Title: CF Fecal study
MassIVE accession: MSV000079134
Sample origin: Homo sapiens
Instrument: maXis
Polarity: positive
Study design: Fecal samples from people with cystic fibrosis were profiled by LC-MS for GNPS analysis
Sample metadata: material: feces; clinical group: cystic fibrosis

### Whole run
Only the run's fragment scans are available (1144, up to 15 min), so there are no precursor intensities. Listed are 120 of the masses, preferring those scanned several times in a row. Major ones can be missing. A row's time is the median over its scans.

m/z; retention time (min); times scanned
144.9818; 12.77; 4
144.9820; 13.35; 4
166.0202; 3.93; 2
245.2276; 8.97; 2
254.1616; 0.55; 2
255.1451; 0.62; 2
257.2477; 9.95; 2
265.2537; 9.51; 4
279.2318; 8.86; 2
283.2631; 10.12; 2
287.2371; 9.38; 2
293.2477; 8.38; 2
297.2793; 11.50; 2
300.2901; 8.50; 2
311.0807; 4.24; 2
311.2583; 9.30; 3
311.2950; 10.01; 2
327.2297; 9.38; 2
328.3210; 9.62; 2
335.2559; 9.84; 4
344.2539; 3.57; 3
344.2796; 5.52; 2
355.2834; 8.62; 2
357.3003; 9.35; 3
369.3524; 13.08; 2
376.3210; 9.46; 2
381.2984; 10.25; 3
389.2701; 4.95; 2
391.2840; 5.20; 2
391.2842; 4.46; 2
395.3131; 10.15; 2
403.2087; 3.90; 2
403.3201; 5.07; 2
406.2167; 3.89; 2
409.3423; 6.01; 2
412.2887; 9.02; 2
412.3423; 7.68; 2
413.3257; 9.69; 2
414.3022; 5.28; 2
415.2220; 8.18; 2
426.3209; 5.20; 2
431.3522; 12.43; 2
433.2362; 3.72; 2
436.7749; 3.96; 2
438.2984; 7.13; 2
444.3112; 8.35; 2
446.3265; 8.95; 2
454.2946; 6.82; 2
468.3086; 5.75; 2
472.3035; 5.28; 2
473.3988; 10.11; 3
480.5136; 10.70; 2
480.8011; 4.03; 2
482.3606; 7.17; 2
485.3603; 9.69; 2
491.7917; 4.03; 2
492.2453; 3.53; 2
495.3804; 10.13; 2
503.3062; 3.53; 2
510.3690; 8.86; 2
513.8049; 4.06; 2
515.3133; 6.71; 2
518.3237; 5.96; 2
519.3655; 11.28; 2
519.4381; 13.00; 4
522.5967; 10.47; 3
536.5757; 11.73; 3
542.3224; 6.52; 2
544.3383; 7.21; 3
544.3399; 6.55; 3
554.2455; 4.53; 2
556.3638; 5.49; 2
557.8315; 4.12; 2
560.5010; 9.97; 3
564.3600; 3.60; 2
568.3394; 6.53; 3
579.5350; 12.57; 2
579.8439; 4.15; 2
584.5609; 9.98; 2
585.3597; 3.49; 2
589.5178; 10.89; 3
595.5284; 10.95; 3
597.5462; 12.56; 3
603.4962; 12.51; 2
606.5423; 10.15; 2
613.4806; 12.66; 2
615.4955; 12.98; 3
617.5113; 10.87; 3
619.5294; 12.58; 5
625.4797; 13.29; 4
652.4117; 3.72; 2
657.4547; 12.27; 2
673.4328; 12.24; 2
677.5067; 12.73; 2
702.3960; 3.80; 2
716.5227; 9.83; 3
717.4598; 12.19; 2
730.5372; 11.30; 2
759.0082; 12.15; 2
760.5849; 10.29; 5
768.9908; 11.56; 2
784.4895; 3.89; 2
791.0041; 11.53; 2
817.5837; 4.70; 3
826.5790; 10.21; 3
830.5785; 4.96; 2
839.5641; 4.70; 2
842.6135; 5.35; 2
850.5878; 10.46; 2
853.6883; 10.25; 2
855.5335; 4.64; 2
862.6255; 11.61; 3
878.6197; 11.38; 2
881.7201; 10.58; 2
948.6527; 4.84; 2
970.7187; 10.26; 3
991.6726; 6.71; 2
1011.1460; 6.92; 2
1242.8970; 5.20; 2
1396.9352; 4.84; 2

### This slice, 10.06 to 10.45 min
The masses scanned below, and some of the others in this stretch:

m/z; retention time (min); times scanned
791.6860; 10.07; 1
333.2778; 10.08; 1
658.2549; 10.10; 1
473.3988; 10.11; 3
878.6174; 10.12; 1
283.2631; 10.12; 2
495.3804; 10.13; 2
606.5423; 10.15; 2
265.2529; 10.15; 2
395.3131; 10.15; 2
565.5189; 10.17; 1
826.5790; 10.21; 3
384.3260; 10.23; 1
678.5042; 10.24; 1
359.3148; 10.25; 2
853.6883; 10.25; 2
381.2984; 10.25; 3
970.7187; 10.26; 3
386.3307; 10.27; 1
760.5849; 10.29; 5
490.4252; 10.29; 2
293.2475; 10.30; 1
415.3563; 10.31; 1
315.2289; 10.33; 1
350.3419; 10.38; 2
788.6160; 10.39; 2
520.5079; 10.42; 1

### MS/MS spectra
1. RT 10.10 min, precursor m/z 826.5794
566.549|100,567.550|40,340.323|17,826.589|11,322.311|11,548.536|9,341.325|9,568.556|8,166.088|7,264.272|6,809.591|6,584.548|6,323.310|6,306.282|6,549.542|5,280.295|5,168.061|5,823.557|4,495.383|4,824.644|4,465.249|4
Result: Likely the lipid PI-Cer 36:0;O3 (C42H84NO12P, [M+H]+). (p = 0.78).
Peak assignments: 322.311 = C21H40NO+; 548.536 = C36H70NO2+; 566.549 = C36H72NO3+

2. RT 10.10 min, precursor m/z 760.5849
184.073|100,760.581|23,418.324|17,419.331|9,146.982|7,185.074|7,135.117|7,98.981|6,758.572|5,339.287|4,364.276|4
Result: Ion C42H83NO8P+, likely [M+H]+ of C42H82NO8P; structure open. (p = 0.97).
Peak assignments: 135.117 = C10H15+; 184.073 = C5H15NO4P+; 339.287 = C21H39O3+; 760.581 = C42H83NO8P+ precursor

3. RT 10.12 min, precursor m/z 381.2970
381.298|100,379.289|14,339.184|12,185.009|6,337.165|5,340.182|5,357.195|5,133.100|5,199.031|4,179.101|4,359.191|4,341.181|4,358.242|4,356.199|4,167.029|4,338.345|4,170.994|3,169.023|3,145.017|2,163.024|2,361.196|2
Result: Tentative composition C21H42NaO4+. This scan alone may not settle the call.

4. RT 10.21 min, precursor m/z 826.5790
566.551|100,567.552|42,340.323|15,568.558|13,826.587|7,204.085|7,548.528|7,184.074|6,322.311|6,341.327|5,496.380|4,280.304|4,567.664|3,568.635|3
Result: Likely the lipid PI-Cer 36:0;O3 (C42H84NO12P, [M+H]+). (p = 0.81).
Peak assignments: 184.074 = C5H15NO4P+; 322.311 = C21H40NO+; 566.551 = C36H72NO3+; 826.587 = C42H85NO12P+ precursor

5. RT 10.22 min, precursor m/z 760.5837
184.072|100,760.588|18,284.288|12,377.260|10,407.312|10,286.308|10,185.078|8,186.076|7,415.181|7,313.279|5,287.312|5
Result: PC 34:1, C42H82NO8P, [M+H]+; phosphatidylcholine by its class-specific fragments.
Peak assignments: 184.072 = C5H15NO4P+; 760.588 = C42H83NO8P+ precursor

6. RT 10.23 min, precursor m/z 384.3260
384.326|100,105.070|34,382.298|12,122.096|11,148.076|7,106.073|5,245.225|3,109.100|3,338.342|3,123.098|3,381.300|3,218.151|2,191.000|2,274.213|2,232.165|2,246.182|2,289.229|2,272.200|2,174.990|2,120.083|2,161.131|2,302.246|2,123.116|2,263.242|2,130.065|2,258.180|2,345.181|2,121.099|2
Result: Likely the lipid FA 18:2 amide of phenethylamine (C26H41NO, [M+H]+). (p = 0.89).
Peak assignments: 105.070 = C8H9+; 109.100 = C8H13+; 122.096 = C8H12N+; 123.116 = C9H15+; 130.065 = C9H8N+; 148.076 = C9H10NO+; 245.225 = C18H29+ loss of C8H13NO; 272.200 = C18H26NO+ loss of C8H16; 302.246 = C20H32NO+ loss of C6H10; 384.326 = C26H42NO+ precursor

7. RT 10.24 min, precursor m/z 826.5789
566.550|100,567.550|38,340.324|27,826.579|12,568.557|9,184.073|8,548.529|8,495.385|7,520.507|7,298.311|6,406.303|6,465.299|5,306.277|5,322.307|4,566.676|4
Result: Likely the lipid PI-Cer 36:0;O3 (C42H84NO12P, [M+H]+). (p = 0.80).
Peak assignments: 184.073 = C5H15NO4P+; 298.311 = C19H40NO+; 306.277 = C20H36NO+; 465.299 = C23H46O7P+; 520.507 = C34H66NO2+; 566.550 = C36H72NO3+; 567.550 = C40H71O+; 826.579 = C42H85NO12P+ precursor

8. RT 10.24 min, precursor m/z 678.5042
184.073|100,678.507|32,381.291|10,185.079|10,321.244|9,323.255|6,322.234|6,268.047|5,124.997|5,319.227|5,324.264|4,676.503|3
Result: Lipid: PC 28:0 (C36H72NO8P, [M+H]+). Only the total of carbons and double bonds is known.
Peak assignments: 184.073 = C5H15NO4P+; 319.227 = C20H31O3+

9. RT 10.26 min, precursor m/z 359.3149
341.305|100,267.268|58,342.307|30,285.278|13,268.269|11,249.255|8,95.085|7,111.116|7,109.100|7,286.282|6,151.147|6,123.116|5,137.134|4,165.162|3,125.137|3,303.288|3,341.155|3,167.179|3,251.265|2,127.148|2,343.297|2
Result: Likely the lipid MG 18:0 (C21H42O4, [M+H]+). (p = 0.74).
Peak assignments: 95.085 = C7H11+; 111.116 = C8H15+; 123.116 = C9H15+; 151.147 = C11H19+; 267.268 = C18H35O+ loss of C3H8O3; 285.278 = C18H37O2+ loss of C3H6O2; 341.305 = C21H41O3+ loss of H2O

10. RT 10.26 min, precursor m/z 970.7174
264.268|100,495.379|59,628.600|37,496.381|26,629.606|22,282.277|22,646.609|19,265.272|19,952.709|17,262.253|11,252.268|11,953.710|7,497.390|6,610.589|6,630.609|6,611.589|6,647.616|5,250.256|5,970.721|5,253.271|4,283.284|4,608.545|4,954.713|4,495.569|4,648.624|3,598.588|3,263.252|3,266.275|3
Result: Ion C54H100NO13+, likely [M+H]+ of C54H99NO13; structure open. (p = 0.90).
Peak assignments: 252.268 = C17H34N+; 262.253 = C18H32N+; 264.268 = C18H34N+; 282.277 = C18H36NO+; 610.589 = C42H76NO+; 628.600 = C42H78NO2+; 629.606 = C39H81O5+; 646.609 = C42H80NO3+; 952.709 = C54H98NO12+ loss of H2O; 970.721 = C54H100NO13+ precursor

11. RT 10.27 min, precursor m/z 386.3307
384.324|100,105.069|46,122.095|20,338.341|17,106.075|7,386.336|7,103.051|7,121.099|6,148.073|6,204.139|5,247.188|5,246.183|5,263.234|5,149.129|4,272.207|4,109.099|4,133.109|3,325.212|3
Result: By mass alone: 122.095 C8H12N+, 105.069 C8H9+. No formula scored well. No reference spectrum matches.

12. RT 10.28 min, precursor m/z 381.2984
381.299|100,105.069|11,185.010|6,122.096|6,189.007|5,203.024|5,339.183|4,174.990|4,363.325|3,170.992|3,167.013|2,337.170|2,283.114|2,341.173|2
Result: Elutes with scan 9, and together they fit one molecule, C21H42O4, as [M+H]+ there and [M+Na]+ here. Without that clue: Tentative composition C23H41O4+. This scan alone may not settle the call.

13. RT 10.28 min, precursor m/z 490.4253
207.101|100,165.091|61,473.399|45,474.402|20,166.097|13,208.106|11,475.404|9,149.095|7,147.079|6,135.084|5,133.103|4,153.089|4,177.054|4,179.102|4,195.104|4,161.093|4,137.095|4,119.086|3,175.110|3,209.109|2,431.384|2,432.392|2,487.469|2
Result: Likely alpha-TOCHOPHERYL ACETATE, CC(=O)Oc1c(C)c(C)c2c(c1C)CCC(C)(CCCC(C)CCCC(C)CCCC(C)C)O2 or a close isomer (C31H52O3, [M+NH4]+). (p = 0.78).
Peak assignments: 147.079 = C10H11O+; 149.095 = C10H13O+; 165.091 = C10H13O2+; 177.054 = C10H9O3+; 207.101 = C12H15O3+; 473.399 = C31H53O3+ loss of NH3

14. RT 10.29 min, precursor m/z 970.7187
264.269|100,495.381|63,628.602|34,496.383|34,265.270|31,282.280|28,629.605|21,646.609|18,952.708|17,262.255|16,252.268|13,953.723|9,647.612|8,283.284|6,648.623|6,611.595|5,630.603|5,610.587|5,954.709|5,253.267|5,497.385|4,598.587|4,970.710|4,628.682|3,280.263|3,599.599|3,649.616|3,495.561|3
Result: Losses from the precursor: H2O to 952.708, C12H20O10 to 646.609. No formula scored well. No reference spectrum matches.

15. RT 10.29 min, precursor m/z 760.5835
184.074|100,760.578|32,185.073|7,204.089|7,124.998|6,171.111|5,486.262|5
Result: [M+H]+ of PC 34:1, C42H82NO8P (rule-based lipid annotation).
Peak assignments: 184.074 = C5H15NO4P+; 760.578 = C42H83NO8P+ precursor

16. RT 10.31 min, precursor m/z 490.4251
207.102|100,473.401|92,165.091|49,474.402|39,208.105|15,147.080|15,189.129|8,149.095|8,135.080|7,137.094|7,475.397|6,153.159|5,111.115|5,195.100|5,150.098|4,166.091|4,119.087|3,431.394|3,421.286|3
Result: Likely alpha-TOCHOPHERYL ACETATE, CC(=O)Oc1c(C)c(C)c2c(c1C)CCC(C)(CCCC(C)CCCC(C)CCCC(C)C)O2 or a close isomer (C31H52O3, [M+NH4]+). (p = 0.79).
Peak assignments: 135.080 = C9H11O+; 147.080 = C10H11O+; 149.095 = C10H13O+; 165.091 = C10H13O2+; 195.100 = C11H15O3+; 207.102 = C12H15O3+; 473.401 = C31H53O3+ loss of NH3

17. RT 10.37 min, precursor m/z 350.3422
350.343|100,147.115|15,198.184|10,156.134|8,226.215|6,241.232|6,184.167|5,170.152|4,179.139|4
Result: Tentative composition C23H44NO+.

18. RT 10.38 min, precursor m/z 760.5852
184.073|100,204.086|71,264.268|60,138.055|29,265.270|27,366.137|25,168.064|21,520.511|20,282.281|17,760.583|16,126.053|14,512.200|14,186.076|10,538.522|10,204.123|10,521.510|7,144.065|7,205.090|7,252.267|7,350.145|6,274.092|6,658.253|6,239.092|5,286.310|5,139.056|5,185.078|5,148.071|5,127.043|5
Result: phosphatidylcholine; PC 34:1; C42H82NO8P; [M+H]+.
Peak assignments: 138.055 = C7H8NO2+; 144.065 = C6H10NO3+; 184.073 = C5H15NO4P+; 204.086 = C8H14NO5+; 204.123 = C9H18NO4+; 252.267 = C17H34N+; 264.268 = C18H34N+; 286.310 = C18H40NO+; 760.583 = C42H83NO8P+ precursor

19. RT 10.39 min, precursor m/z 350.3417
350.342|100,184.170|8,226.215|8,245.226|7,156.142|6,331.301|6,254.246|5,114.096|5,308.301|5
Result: Tentatively amylamine-C18:2, CCCCCC=CCC=CCCCCCCCC(=O)NCCCCC or a related isomer (C23H43NO, [M+H]+).

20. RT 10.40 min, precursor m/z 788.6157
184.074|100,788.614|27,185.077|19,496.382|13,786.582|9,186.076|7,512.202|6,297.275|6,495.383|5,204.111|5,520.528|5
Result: Fragments are those of a phosphatidylcholine. Mass fits PC 36:1, C44H86NO8P, as [M+H]+.
Peak assignments: 184.074 = C5H15NO4P+; 788.614 = C44H87NO8P+ precursor

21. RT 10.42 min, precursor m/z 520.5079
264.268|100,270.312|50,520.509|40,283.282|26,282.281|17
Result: Tentative composition C34H66NO2+. (p = 0.81).
Peak assignments: 264.268 = C18H34N+; 520.509 = C34H66NO2+ precursor

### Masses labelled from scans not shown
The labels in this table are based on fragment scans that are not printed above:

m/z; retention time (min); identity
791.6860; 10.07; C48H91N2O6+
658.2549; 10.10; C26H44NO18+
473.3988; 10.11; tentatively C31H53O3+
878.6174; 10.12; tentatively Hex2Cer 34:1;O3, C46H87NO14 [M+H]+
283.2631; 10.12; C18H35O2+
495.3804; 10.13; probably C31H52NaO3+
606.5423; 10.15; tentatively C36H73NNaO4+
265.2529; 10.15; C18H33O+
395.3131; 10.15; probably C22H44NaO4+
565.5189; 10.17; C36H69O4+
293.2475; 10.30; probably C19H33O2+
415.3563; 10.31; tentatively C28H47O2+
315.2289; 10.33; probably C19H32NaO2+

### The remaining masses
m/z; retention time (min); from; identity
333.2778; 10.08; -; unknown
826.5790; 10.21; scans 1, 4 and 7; likely PI-Cer 36:0;O3, C42H84NO12P [M+H]+
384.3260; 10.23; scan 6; likely FA 18:2 amide of phenethylamine, C26H41NO [M+H]+
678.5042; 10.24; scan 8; PC 28:0, C36H72NO8P [M+H]+
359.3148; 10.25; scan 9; likely MG 18:0, C21H42O4 [M+H]+
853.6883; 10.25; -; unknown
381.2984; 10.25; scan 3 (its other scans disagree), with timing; probably [M+Na]+ of the molecule that gives 359.3148 (likely MG 18:0)
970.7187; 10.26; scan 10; probably C54H99NO13 [M+H]+
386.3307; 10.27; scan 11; unknown
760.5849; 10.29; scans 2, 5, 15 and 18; PC 34:1, C42H82NO8P [M+H]+
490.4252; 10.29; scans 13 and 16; likely alpha-TOCHOPHERYL ACETATE or an isomer, C31H52O3 [M+NH4]+
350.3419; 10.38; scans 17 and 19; tentatively amylamine-C18:2 or an isomer, C23H43NO [M+H]+
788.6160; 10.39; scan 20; PC 36:1, C44H86NO8P [M+H]+
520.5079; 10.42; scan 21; tentatively C34H66NO2+

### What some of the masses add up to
- At 10.25 min, 2 masses probably come from one molecule, likely MG 18:0 (C21H42O4): 359.3148 [M+H]+ and 381.2984 [M+Na]+.